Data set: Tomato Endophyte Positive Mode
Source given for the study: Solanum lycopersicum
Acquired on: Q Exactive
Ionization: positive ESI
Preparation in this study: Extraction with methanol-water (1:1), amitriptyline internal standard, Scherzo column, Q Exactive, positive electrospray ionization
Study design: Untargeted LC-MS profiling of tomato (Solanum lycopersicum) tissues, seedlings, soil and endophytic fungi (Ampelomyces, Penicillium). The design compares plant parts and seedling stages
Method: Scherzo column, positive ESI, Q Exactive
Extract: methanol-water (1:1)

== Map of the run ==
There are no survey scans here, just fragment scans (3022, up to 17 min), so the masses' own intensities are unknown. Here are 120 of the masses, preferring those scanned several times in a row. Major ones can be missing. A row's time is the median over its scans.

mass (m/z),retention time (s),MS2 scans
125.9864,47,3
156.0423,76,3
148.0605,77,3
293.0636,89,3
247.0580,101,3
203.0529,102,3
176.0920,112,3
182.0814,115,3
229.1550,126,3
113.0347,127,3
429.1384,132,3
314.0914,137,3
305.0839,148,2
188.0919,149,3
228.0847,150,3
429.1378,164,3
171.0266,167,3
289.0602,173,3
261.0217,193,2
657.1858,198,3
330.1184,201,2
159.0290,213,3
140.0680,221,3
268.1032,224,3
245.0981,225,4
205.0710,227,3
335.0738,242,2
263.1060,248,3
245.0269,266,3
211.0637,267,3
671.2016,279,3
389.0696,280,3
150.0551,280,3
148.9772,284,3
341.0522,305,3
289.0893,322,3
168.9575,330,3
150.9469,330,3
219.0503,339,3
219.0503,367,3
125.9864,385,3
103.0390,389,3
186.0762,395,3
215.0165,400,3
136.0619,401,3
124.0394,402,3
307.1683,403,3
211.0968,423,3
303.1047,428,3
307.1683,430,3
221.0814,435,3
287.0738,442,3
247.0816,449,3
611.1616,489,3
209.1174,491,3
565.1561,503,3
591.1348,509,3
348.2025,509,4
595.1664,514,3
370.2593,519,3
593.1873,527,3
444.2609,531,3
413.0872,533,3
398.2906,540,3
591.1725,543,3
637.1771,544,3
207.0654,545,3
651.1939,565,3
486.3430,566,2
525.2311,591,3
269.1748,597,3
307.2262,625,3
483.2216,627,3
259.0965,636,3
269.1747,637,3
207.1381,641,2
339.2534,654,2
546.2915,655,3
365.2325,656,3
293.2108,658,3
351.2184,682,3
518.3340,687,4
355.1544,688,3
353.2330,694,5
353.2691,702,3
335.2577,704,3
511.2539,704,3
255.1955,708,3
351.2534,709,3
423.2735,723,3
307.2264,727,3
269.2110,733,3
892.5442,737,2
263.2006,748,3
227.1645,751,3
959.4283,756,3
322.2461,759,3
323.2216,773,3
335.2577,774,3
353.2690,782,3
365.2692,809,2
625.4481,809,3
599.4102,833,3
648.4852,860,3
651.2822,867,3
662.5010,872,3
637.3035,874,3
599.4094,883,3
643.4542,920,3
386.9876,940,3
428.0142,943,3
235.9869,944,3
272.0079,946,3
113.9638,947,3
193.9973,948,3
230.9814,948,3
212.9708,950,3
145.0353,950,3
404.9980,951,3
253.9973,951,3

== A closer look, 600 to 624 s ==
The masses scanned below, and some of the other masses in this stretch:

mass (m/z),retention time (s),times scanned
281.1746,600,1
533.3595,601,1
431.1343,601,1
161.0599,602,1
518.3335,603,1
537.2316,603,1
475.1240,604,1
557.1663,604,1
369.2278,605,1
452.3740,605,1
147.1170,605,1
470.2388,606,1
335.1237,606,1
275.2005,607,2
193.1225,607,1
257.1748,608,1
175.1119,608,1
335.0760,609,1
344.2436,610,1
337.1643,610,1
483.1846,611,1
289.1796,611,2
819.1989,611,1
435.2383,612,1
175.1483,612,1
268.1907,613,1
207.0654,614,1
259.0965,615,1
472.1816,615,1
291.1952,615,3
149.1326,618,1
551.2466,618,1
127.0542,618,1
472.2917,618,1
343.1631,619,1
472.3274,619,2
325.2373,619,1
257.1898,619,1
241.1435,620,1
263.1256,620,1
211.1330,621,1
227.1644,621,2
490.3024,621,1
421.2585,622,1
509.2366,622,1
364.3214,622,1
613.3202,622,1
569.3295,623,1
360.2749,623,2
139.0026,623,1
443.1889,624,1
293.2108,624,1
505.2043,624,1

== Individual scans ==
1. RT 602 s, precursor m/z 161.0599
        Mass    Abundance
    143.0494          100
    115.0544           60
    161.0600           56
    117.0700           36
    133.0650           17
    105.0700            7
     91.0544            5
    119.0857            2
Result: The ion is C10H9O2+. Estimated probability 1.00.
Fragment ions: 161.0600 = C10H9O2+ (precursor); 143.0494 = C10H7O+ (loss of H2O); 133.0650 = C9H9O+ (loss of CO); 117.0700 = C9H9+ (loss of CO2); 115.0544 = C9H7+ (loss of CH2O2); 105.0700 = C8H9+ (loss of C2O2); 91.0544 = C7H7+ (loss of C3H2O2)

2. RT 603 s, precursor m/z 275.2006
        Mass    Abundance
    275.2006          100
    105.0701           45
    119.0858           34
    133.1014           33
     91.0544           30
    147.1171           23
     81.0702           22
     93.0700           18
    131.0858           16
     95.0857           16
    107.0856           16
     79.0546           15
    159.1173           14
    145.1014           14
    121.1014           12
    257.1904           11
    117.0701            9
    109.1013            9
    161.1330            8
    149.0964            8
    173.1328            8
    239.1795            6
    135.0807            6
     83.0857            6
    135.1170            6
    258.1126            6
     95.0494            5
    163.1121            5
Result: The ion is C18H27O2+. Estimated probability 1.00. Likely class: Fatty Acyls.
Fragment ions: 275.2006 = C18H27O2+ (precursor); 257.1904 = C18H25O+ (loss of H2O); 239.1795 = C18H23+ (loss of 2 H2O); 173.1328 = C13H17+; 163.1121 = C11H15O+; 161.1330 = C12H17+; 159.1173 = C12H15+; 149.0964 = C10H13O+; 147.1171 = C11H15+; 145.1014 = C11H13+; 135.1170 = C10H15+; 135.0807 = C9H11O+; 133.1014 = C10H13+; 131.0858 = C10H11+; 121.1014 = C9H13+; 119.0858 = C9H11+; 117.0701 = C9H9+; 109.1013 = C8H13+; 107.0856 = C8H11+; 105.0701 = C8H9+; 95.0857 = C7H11+; 95.0494 = C6H7O+; 93.0700 = C7H9+; 91.0544 = C7H7+; 83.0857 = C6H11+; 81.0702 = C6H9+; 79.0546 = C6H7+

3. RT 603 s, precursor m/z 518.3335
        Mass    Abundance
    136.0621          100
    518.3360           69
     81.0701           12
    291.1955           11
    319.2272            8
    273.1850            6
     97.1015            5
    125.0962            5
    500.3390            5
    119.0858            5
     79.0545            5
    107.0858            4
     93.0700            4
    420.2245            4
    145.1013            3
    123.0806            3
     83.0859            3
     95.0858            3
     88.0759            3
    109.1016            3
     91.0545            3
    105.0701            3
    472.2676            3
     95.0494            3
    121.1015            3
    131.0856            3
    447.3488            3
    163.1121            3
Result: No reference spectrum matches. Tentative formulas, best first: C27H44N5O5+ 0.08. Fragments with one fitting formula: 136.0621 C5H6N5+, 125.0962 C8H13O+, 97.1015 C7H13+, 81.0701 C6H9+.

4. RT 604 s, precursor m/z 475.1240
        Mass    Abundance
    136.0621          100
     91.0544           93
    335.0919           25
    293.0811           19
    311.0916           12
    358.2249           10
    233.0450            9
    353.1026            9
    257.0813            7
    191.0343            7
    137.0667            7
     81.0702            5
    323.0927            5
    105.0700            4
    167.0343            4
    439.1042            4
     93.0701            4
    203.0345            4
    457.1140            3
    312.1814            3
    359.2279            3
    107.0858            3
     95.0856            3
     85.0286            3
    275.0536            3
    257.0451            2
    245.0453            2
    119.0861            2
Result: Tentative composition C23H23O11+. Estimated probability 0.83.
Fragment ions: 353.1026 = C20H17O6+; 335.0919 = C20H15O5+; 323.0927 = C19H15O5+; 311.0916 = C18H15O5+; 293.0811 = C18H13O4+; 257.0813 = C15H13O4+; 233.0450 = C12H9O5+; 191.0343 = C10H7O4+; 105.0700 = C8H9+; 91.0544 = C7H7+; 81.0702 = C6H9+

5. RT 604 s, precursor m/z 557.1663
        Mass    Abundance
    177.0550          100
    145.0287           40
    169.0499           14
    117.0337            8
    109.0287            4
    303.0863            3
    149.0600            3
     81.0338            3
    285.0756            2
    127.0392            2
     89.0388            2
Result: The ion is C28H29O12+. Estimated probability 0.91. Likely class: Cinnamic acids and derivatives.
Fragment ions: 177.0550 = C10H9O3+; 169.0499 = C8H9O4+; 145.0287 = C9H5O2+; 117.0337 = C8H5O+

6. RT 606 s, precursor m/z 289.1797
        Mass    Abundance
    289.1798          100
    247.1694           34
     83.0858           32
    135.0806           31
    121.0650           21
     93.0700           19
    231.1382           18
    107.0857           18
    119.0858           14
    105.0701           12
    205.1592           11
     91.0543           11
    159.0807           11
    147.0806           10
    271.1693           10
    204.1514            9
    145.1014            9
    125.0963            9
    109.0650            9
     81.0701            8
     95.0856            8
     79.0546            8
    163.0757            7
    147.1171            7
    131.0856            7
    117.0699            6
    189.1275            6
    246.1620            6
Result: The ion is C18H25O3+. Estimated probability 1.00.
Fragment ions: 289.1798 = C18H25O3+ (precursor); 271.1693 = C18H23O2+ (loss of H2O); 247.1694 = C16H23O2+ (loss of C2H2O); 246.1620 = C16H22O2+•; 231.1382 = C15H19O2+ (loss of C3H6O); 205.1592 = C14H21O+ (loss of C4H4O2); 204.1514 = C14H20O+•; 189.1275 = C13H17O+; 163.0757 = C10H11O2+; 159.0807 = C11H11O+; 147.1171 = C11H15+; 147.0806 = C10H11O+; 145.1014 = C11H13+; 135.0806 = C9H11O+; 131.0856 = C10H11+; 125.0963 = C8H13O+; 121.0650 = C8H9O+; 119.0858 = C9H11+; 117.0699 = C9H9+; 109.0650 = C7H9O+; 107.0857 = C8H11+; 105.0701 = C8H9+; 95.0856 = C7H11+; 93.0700 = C7H9+; 91.0543 = C7H7+; 83.0858 = C6H11+; 81.0701 = C6H9+; 79.0546 = C6H7+

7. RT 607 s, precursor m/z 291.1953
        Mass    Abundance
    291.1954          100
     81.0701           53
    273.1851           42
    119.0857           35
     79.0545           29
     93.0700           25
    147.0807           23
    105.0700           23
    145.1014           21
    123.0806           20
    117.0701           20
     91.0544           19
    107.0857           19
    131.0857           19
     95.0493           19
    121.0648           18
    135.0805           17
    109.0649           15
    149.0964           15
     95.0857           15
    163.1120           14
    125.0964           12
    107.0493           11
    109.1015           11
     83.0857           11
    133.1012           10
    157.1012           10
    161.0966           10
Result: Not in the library, but it fragments like 8-[3-oxo-2-[(E)-pent-2-enyl]cyclopenten-1-yl]octanoic acid (CCC=CCC1=C(CCCCCCCC(=O)O)CCC1=O) offset by -2.0157 = -H2. Formula C18H26O3, [M+H]+. Reads as two fewer hydrogens (one more ring or double bond). The formula is firmer than the structure.
Fragment ions: 291.1954 = C18H27O3+ (precursor); 273.1851 = C18H25O2+ (loss of H2O); 163.1120 = C11H15O+; 161.0966 = C11H13O+; 157.1012 = C12H13+; 149.0964 = C10H13O+; 147.0807 = C10H11O+; 145.1014 = C11H13+; 135.0805 = C9H11O+; 133.1012 = C10H13+; 131.0857 = C10H11+; 123.0806 = C8H11O+; 121.0648 = C8H9O+; 119.0857 = C9H11+; 117.0701 = C9H9+; 109.1015 = C8H13+; 109.0649 = C7H9O+; 107.0857 = C8H11+; 107.0493 = C7H7O+; 105.0700 = C8H9+; 95.0857 = C7H11+; 95.0493 = C6H7O+; 93.0700 = C7H9+; 91.0544 = C7H7+; 81.0701 = C6H9+; 79.0545 = C6H7+

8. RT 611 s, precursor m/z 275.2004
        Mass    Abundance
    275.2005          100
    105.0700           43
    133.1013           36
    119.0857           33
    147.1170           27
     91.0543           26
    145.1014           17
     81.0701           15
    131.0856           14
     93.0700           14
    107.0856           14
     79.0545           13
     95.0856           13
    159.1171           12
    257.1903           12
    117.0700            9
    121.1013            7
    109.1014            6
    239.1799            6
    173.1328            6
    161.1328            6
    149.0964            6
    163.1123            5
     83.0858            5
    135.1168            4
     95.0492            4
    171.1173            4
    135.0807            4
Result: The ion is C18H27O2+. Estimated probability 1.00. Likely class: Fatty Acyls.
Fragment ions: 275.2005 = C18H27O2+ (precursor); 257.1903 = C18H25O+ (loss of H2O); 239.1799 = C18H23+ (loss of 2 H2O); 173.1328 = C13H17+; 171.1173 = C13H15+; 163.1123 = C11H15O+; 161.1328 = C12H17+; 159.1171 = C12H15+; 149.0964 = C10H13O+; 147.1170 = C11H15+; 145.1014 = C11H13+; 135.1168 = C10H15+; 135.0807 = C9H11O+; 133.1013 = C10H13+; 131.0856 = C10H11+; 121.1013 = C9H13+; 119.0857 = C9H11+; 117.0700 = C9H9+; 109.1014 = C8H13+; 107.0856 = C8H11+; 105.0700 = C8H9+; 95.0856 = C7H11+; 95.0492 = C6H7O+; 93.0700 = C7H9+; 91.0543 = C7H7+; 83.0858 = C6H11+; 81.0701 = C6H9+; 79.0545 = C6H7+

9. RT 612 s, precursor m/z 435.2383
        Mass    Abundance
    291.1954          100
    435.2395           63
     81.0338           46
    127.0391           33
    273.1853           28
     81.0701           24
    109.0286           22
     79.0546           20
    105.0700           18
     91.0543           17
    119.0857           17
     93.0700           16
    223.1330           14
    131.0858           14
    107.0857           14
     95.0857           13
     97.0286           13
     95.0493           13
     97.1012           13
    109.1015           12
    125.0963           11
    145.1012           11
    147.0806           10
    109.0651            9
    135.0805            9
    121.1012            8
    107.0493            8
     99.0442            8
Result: Tentative composition C24H35O7+. Estimated probability 0.87.
Fragment ions: 435.2395 = C24H35O7+ (precursor); 291.1954 = C18H27O3+; 273.1853 = C18H25O2+; 223.1330 = C13H19O3+; 147.0806 = C10H11O+; 145.1012 = C11H13+; 135.0805 = C9H11O+; 131.0858 = C10H11+; 127.0391 = C6H7O3+; 125.0963 = C8H13O+; 121.1012 = C9H13+; 119.0857 = C9H11+; 109.1015 = C8H13+; 109.0651 = C7H9O+; 109.0286 = C6H5O2+; 107.0857 = C8H11+; 107.0493 = C7H7O+; 105.0700 = C8H9+; 99.0442 = C5H7O2+; 97.1012 = C7H13+; 97.0286 = C5H5O2+; 95.0857 = C7H11+; 95.0493 = C6H7O+; 93.0700 = C7H9+; 91.0543 = C7H7+; 81.0701 = C6H9+; 81.0338 = C5H5O+; 79.0546 = C6H7+

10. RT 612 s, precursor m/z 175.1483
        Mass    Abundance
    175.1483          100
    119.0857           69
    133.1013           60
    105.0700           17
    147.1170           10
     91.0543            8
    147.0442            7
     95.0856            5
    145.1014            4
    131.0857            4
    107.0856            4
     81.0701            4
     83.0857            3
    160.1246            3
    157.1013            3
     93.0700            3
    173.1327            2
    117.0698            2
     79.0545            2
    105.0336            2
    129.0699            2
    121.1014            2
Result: The ion is C13H19+. Estimated probability 1.00.
Fragment ions: 175.1483 = C13H19+ (precursor); 147.1170 = C11H15+ (loss of C2H4); 145.1014 = C11H13+ (loss of C2H6); 133.1013 = C10H13+ (loss of C3H6); 131.0857 = C10H11+ (loss of C3H8); 119.0857 = C9H11+ (loss of C4H8); 107.0856 = C8H11+ (loss of C5H8); 105.0700 = C8H9+ (loss of C5H10); 95.0856 = C7H11+ (loss of C6H8); 91.0543 = C7H7+ (loss of C6H12); 83.0857 = C6H11+ (loss of C7H8); 81.0701 = C6H9+ (loss of C7H10)
Structure candidates for C13H20O [M+H-H2O]+, most likely first: 2,5,5-trimethyl-1,3,6,7-tetrahydronaphthalen-2-ol, CC1(O)CC=C2C(=CCCC2(C)C)C1 0.12; CC1=CC2=CC(O)CC(C)(C)C2CC1 (in silico) 0.03; other 0.85

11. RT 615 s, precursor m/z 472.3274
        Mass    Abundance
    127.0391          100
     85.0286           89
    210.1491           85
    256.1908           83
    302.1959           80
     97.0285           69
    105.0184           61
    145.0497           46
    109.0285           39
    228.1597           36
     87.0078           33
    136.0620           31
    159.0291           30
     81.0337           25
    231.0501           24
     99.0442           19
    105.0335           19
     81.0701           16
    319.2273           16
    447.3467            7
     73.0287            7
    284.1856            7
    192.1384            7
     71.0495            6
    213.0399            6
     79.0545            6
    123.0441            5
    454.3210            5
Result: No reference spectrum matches. No formula scored well. Fragments with one fitting formula: 136.0620 C5H6N5+, 127.0391 C6H7O3+, 123.0441 C7H7O2+, 109.0285 C6H5O2+, 105.0184 C3H5O4+, 99.0442 C5H7O2+, 97.0285 C5H5O2+, 87.0078 C3H3O3+, 85.0286 C4H5O2+, 81.0701 C6H9+, 81.0337 C5H5O+, 79.0545 C6H7+, 73.0287 C3H5O2+, 71.0495 C4H7O+.

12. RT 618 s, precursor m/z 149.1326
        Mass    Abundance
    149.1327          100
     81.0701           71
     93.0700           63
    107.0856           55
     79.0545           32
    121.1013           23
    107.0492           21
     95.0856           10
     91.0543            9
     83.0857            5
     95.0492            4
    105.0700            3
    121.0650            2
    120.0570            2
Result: The ion is C11H17+. Estimated probability 1.00.
Fragment ions: 149.1327 = C11H17+ (precursor); 121.1013 = C9H13+ (loss of C2H4); 107.0856 = C8H11+ (loss of C3H6); 105.0700 = C8H9+ (loss of C3H8); 95.0856 = C7H11+ (loss of C4H6); 93.0700 = C7H9+ (loss of C4H8); 91.0543 = C7H7+ (loss of C4H10); 83.0857 = C6H11+ (loss of C5H6); 81.0701 = C6H9+ (loss of C5H8); 79.0545 = C6H7+ (loss of C5H10)

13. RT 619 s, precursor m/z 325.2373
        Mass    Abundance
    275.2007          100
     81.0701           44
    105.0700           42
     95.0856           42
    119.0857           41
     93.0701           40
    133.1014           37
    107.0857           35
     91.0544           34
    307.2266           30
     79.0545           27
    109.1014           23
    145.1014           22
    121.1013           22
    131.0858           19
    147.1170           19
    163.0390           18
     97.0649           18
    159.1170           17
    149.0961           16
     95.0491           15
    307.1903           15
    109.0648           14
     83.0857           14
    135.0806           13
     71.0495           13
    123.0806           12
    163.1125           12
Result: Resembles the [M+H-H2O]+ spectrum of FA 18:2;O3 (m/z 311.2217); the precursor differs by +CH2. That gives C19H33O4+. Probably one more CH2 (methylated form or homolog); the site is not known. The formula is firmer than the structure.
Fragment ions: 307.2266 = C19H31O3+ (loss of H2O); 275.2007 = C18H27O2+; 163.1125 = C11H15O+; 159.1170 = C12H15+; 149.0961 = C10H13O+; 147.1170 = C11H15+; 145.1014 = C11H13+; 135.0806 = C9H11O+; 133.1014 = C10H13+; 131.0858 = C10H11+; 123.0806 = C8H11O+; 121.1013 = C9H13+; 119.0857 = C9H11+; 109.1014 = C8H13+; 109.0648 = C7H9O+; 107.0857 = C8H11+; 105.0700 = C8H9+; 97.0649 = C6H9O+; 95.0856 = C7H11+; 95.0491 = C6H7O+; 93.0701 = C7H9+; 91.0544 = C7H7+; 83.0857 = C6H11+; 81.0701 = C6H9+; 79.0545 = C6H7+

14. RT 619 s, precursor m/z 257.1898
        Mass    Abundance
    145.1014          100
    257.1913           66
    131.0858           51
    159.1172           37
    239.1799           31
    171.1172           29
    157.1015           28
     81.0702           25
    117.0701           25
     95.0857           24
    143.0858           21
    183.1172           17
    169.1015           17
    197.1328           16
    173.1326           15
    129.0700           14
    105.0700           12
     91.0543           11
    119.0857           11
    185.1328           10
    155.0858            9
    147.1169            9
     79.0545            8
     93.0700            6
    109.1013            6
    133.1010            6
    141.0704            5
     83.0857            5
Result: The ion is C18H25O+. Estimated probability 1.00.
Fragment ions: 257.1913 = C18H25O+ (precursor); 239.1799 = C18H23+ (loss of H2O); 197.1328 = C15H17+ (loss of C3H8O); 185.1328 = C14H17+ (loss of C4H8O); 183.1172 = C14H15+ (loss of C4H10O); 173.1326 = C13H17+ (loss of C5H8O); 171.1172 = C13H15+ (loss of C5H10O); 169.1015 = C13H13+ (loss of C5H12O); 159.1172 = C12H15+ (loss of C6H10O); 157.1015 = C12H13+; 155.0858 = C12H11+; 147.1169 = C11H15+; 145.1014 = C11H13+; 143.0858 = C11H11+; 141.0704 = C11H9+; 133.1010 = C10H13+; 131.0858 = C10H11+; 129.0700 = C10H9+; 119.0857 = C9H11+; 117.0701 = C9H9+; 109.1013 = C8H13+; 105.0700 = C8H9+; 95.0857 = C7H11+; 93.0700 = C7H9+; 91.0543 = C7H7+; 83.0857 = C6H11+; 81.0702 = C6H9+; 79.0545 = C6H7+

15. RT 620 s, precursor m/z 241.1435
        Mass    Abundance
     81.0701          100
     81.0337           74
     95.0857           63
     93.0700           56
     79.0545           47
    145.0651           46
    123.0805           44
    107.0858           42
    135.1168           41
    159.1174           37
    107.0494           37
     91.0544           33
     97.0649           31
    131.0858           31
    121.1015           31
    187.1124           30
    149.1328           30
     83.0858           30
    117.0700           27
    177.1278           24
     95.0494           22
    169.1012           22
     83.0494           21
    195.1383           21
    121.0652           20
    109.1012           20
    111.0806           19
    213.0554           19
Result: The ion is C13H21O4+. Estimated probability 1.00.
Fragment ions: 195.1383 = C12H19O2+ (loss of CH2O2); 187.1124 = C13H15O+ (loss of 3 H2O); 177.1278 = C12H17O+ (loss of CH2O2 + H2O); 169.1012 = C13H13+; 159.1174 = C12H15+; 149.1328 = C11H17+ (loss of C2H4O4); 145.0651 = C10H9O+; 135.1168 = C10H15+; 131.0858 = C10H11+; 123.0805 = C8H11O+; 121.1015 = C9H13+; 121.0652 = C8H9O+; 117.0700 = C9H9+; 111.0806 = C7H11O+; 109.1012 = C8H13+; 107.0858 = C8H11+; 107.0494 = C7H7O+; 97.0649 = C6H9O+; 95.0857 = C7H11+; 95.0494 = C6H7O+; 93.0700 = C7H9+; 91.0544 = C7H7+; 83.0858 = C6H11+; 83.0494 = C5H7O+; 81.0701 = C6H9+; 81.0337 = C5H5O+; 79.0545 = C6H7+

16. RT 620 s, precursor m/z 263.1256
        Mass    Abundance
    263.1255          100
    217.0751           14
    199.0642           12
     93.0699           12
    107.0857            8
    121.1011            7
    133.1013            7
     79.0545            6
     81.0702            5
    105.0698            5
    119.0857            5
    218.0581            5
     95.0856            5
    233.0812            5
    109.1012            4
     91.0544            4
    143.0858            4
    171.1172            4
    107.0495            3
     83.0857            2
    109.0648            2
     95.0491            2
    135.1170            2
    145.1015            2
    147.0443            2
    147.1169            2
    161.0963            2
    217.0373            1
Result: The ion is C13H20NaO4+. This ion alone may not settle the call. Estimated probability 0.98.
Fragment ions: 263.1255 = C13H20NaO4+ (precursor); 171.1172 = C13H15+; 161.0963 = C11H13O+; 147.1169 = C11H15+; 145.1015 = C11H13+; 143.0858 = C11H11+; 135.1170 = C10H15+; 133.1013 = C10H13+; 121.1011 = C9H13+; 119.0857 = C9H11+; 109.1012 = C8H13+; 109.0648 = C7H9O+; 107.0857 = C8H11+; 107.0495 = C7H7O+; 105.0698 = C8H9+; 95.0856 = C7H11+; 95.0491 = C6H7O+; 93.0699 = C7H9+; 91.0544 = C7H7+; 83.0857 = C6H11+; 81.0702 = C6H9+; 79.0545 = C6H7+

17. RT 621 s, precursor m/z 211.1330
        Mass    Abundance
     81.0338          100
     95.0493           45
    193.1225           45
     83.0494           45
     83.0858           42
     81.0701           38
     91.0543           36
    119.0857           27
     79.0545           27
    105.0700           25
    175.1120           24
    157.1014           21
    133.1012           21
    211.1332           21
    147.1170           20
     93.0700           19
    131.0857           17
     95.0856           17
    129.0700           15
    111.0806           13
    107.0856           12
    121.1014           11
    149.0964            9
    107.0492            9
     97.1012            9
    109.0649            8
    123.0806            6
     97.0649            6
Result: Level 3: related to the [M+H-H2O]+ ion of Brassylic acid, O=C(O)CCCCCCCCCCCC(=O)O, with -CH4 (-16.0313 Da). Ion formula C12H19O3+. The scaffold is a hypothesis.
Fragment ions: 211.1332 = C12H19O3+ (precursor); 193.1225 = C12H17O2+ (loss of H2O); 175.1120 = C12H15O+ (loss of 2 H2O); 157.1014 = C12H13+ (loss of 3 H2O); 147.1170 = C11H15+ (loss of CH2O2 + H2O); 133.1012 = C10H13+ (loss of C2H6O3); 131.0857 = C10H11+; 129.0700 = C10H9+; 123.0806 = C8H11O+ (loss of C4H8O2); 121.1014 = C9H13+ (loss of C3H6O3); 119.0857 = C9H11+ (loss of C3H8O3); 111.0806 = C7H11O+; 109.0649 = C7H9O+; 107.0856 = C8H11+; 105.0700 = C8H9+; 97.1012 = C7H13+; 97.0649 = C6H9O+; 95.0856 = C7H11+; 95.0493 = C6H7O+; 93.0700 = C7H9+; 91.0543 = C7H7+; 83.0858 = C6H11+; 83.0494 = C5H7O+; 81.0701 = C6H9+; 81.0338 = C5H5O+; 79.0545 = C6H7+

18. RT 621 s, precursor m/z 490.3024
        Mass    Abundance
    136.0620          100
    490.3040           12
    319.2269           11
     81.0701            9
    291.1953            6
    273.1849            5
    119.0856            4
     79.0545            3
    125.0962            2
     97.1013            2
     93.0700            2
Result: C25H40N5O5+; most likely C25H39N5O5 as [M+H]+. No structure assigned. Estimated probability 0.75.
Fragment ions: 490.3040 = C25H40N5O5+ (precursor); 319.2269 = C20H31O3+; 291.1953 = C18H27O3+; 273.1849 = C18H25O2+; 136.0620 = C5H6N5+; 119.0856 = C9H11+; 81.0701 = C6H9+

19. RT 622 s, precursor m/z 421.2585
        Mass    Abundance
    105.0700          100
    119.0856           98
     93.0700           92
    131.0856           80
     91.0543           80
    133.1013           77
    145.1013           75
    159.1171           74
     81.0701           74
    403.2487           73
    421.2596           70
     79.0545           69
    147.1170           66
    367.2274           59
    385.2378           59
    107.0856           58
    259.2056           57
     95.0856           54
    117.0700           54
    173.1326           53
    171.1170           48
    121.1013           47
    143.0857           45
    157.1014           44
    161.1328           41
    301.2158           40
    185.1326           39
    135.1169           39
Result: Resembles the [M+H]+ spectrum of Bufalin (CC12CCC(O)CC1CCC1C2CCC2(C)C(c3ccc(=O)oc3)CCC12O, m/z 387.2530); the precursor differs by +H2O2. Ion C24H37O6+, neutral C24H36O6. Likely change: two hydroxyls across a double bond. The formula is firmer than the structure.
Fragment ions: 421.2596 = C24H37O6+ (precursor); 403.2487 = C24H35O5+ (loss of H2O); 385.2378 = C24H33O4+ (loss of 2 H2O); 185.1326 = C14H17+; 173.1326 = C13H17+; 171.1170 = C13H15+; 161.1328 = C12H17+; 159.1171 = C12H15+; 157.1014 = C12H13+; 147.1170 = C11H15+; 145.1013 = C11H13+; 143.0857 = C11H11+; 135.1169 = C10H15+; 133.1013 = C10H13+; 131.0856 = C10H11+; 121.1013 = C9H13+; 119.0856 = C9H11+; 117.0700 = C9H9+; 107.0856 = C8H11+; 105.0700 = C8H9+; 95.0856 = C7H11+; 93.0700 = C7H9+; 91.0543 = C7H7+; 81.0701 = C6H9+; 79.0545 = C6H7+

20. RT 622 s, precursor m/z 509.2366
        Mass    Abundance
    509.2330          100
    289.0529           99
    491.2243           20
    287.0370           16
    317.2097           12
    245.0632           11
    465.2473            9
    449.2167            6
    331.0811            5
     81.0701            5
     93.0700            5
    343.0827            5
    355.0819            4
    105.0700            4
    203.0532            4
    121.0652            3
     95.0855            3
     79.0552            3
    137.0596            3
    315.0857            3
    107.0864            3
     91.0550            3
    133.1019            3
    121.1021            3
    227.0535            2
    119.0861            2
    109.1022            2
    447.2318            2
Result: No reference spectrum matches. Tentative formulas, best first: C28H31F2N4O3+ 0.25. Fragments with one fitting formula: 93.0700 C7H9+, 81.0701 C6H9+.

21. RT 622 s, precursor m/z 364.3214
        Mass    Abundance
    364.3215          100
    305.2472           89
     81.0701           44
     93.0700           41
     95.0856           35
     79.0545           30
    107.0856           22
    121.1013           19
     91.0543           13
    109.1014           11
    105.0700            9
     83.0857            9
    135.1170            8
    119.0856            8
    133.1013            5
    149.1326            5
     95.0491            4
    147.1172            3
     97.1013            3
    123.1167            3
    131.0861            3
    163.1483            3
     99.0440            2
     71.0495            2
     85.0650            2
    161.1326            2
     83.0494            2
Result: C23H42NO2+; most likely C23H42NO2 as [M]+. No structure assigned. Estimated probability 0.88.
Fragment ions: 364.3215 = C23H42NO2+ (precursor); 305.2472 = C20H33O2+ (loss of C3H9N); 149.1326 = C11H17+; 135.1170 = C10H15+; 133.1013 = C10H13+; 121.1013 = C9H13+; 119.0856 = C9H11+; 109.1014 = C8H13+; 107.0856 = C8H11+; 105.0700 = C8H9+; 95.0856 = C7H11+; 95.0491 = C6H7O+; 93.0700 = C7H9+; 91.0543 = C7H7+; 83.0857 = C6H11+; 81.0701 = C6H9+; 79.0545 = C6H7+

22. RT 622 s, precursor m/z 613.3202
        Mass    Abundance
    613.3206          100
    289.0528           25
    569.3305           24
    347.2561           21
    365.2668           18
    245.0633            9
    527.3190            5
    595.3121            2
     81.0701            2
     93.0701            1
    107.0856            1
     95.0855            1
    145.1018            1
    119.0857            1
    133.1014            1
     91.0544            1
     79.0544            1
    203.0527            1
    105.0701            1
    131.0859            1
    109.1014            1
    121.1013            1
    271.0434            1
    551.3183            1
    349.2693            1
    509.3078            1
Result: C29H50NaO12+; most likely C29H50O12 as [M+Na]+. No structure assigned. Estimated probability 0.79.
Fragment ions: 613.3206 = C29H50NaO12+ (precursor); 595.3121 = C29H48NaO11+ (loss of H2O); 569.3305 = C28H50NaO10+ (loss of CO2); 527.3190 = C26H48NaO9+ (loss of C3H2O3); 365.2668 = C20H38NaO4+; 347.2561 = C20H36NaO3+; 289.0528 = C9H14NaO9+; 245.0633 = C8H14NaO7+; 203.0527 = C6H12NaO6+; 145.1018 = C11H13+; 133.1014 = C10H13+; 119.0857 = C9H11+; 107.0856 = C8H11+; 105.0701 = C8H9+; 95.0855 = C7H11+; 93.0701 = C7H9+; 91.0544 = C7H7+; 81.0701 = C6H9+; 79.0544 = C6H7+

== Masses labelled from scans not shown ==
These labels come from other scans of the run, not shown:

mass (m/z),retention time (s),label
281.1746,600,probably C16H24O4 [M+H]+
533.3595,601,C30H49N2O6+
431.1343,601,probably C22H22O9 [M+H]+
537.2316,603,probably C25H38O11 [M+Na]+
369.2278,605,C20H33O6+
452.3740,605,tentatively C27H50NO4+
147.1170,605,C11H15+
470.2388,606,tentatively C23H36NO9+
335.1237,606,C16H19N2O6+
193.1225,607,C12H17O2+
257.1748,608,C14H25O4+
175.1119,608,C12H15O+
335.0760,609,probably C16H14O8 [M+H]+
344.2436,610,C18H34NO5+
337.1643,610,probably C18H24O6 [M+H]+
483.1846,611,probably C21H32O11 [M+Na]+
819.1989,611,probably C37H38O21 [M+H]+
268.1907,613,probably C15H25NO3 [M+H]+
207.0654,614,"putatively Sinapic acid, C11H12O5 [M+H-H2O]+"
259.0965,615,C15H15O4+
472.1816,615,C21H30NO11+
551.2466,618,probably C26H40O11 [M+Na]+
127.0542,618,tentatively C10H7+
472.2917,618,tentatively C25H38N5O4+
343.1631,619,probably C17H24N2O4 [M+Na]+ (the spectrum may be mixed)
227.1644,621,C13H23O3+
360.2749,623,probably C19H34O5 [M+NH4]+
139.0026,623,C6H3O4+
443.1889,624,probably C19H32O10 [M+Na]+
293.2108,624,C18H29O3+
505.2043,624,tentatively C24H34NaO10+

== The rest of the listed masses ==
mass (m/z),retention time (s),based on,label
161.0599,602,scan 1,C10H9O2+
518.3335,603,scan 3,unknown
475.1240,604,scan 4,tentatively C23H23O11+
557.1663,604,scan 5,C28H29O12+
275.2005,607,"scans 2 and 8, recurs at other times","C18H27O2+ (perhaps background, or a peak's tail)"
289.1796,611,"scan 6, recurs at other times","C18H25O3+ (perhaps background, or a peak's tail)"
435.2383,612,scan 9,tentatively C24H35O7+
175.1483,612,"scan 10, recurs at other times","C13H19+ (perhaps background, or a peak's tail)"
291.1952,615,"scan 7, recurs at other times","probably C18H26O3 [M+H]+ (perhaps background, or a peak's tail)"
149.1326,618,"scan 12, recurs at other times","C11H17+ (perhaps background, or a peak's tail)"
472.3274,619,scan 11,unknown
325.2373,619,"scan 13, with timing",probably [M+H-H2O]+ of the molecule that gives 360.2749 (C19H34O5)
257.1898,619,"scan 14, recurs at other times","C18H25O+ (perhaps background, or a peak's tail)"
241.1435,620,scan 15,C13H21O4+
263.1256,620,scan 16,probably C13H20NaO4+
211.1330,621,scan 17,C12H19O3+
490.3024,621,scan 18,probably C25H39N5O5 [M+H]+
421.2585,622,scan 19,probably C24H36O6 [M+H]+
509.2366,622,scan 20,unknown
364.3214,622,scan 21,probably C23H42NO2 [M]+
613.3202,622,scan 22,probably C29H50O12 [M+Na]+
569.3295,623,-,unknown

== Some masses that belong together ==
- At 623 s, 2 masses probably come from one molecule, C19H34O5: 360.2749 [M+NH4]+ and 325.2373 [M+H-H2O]+.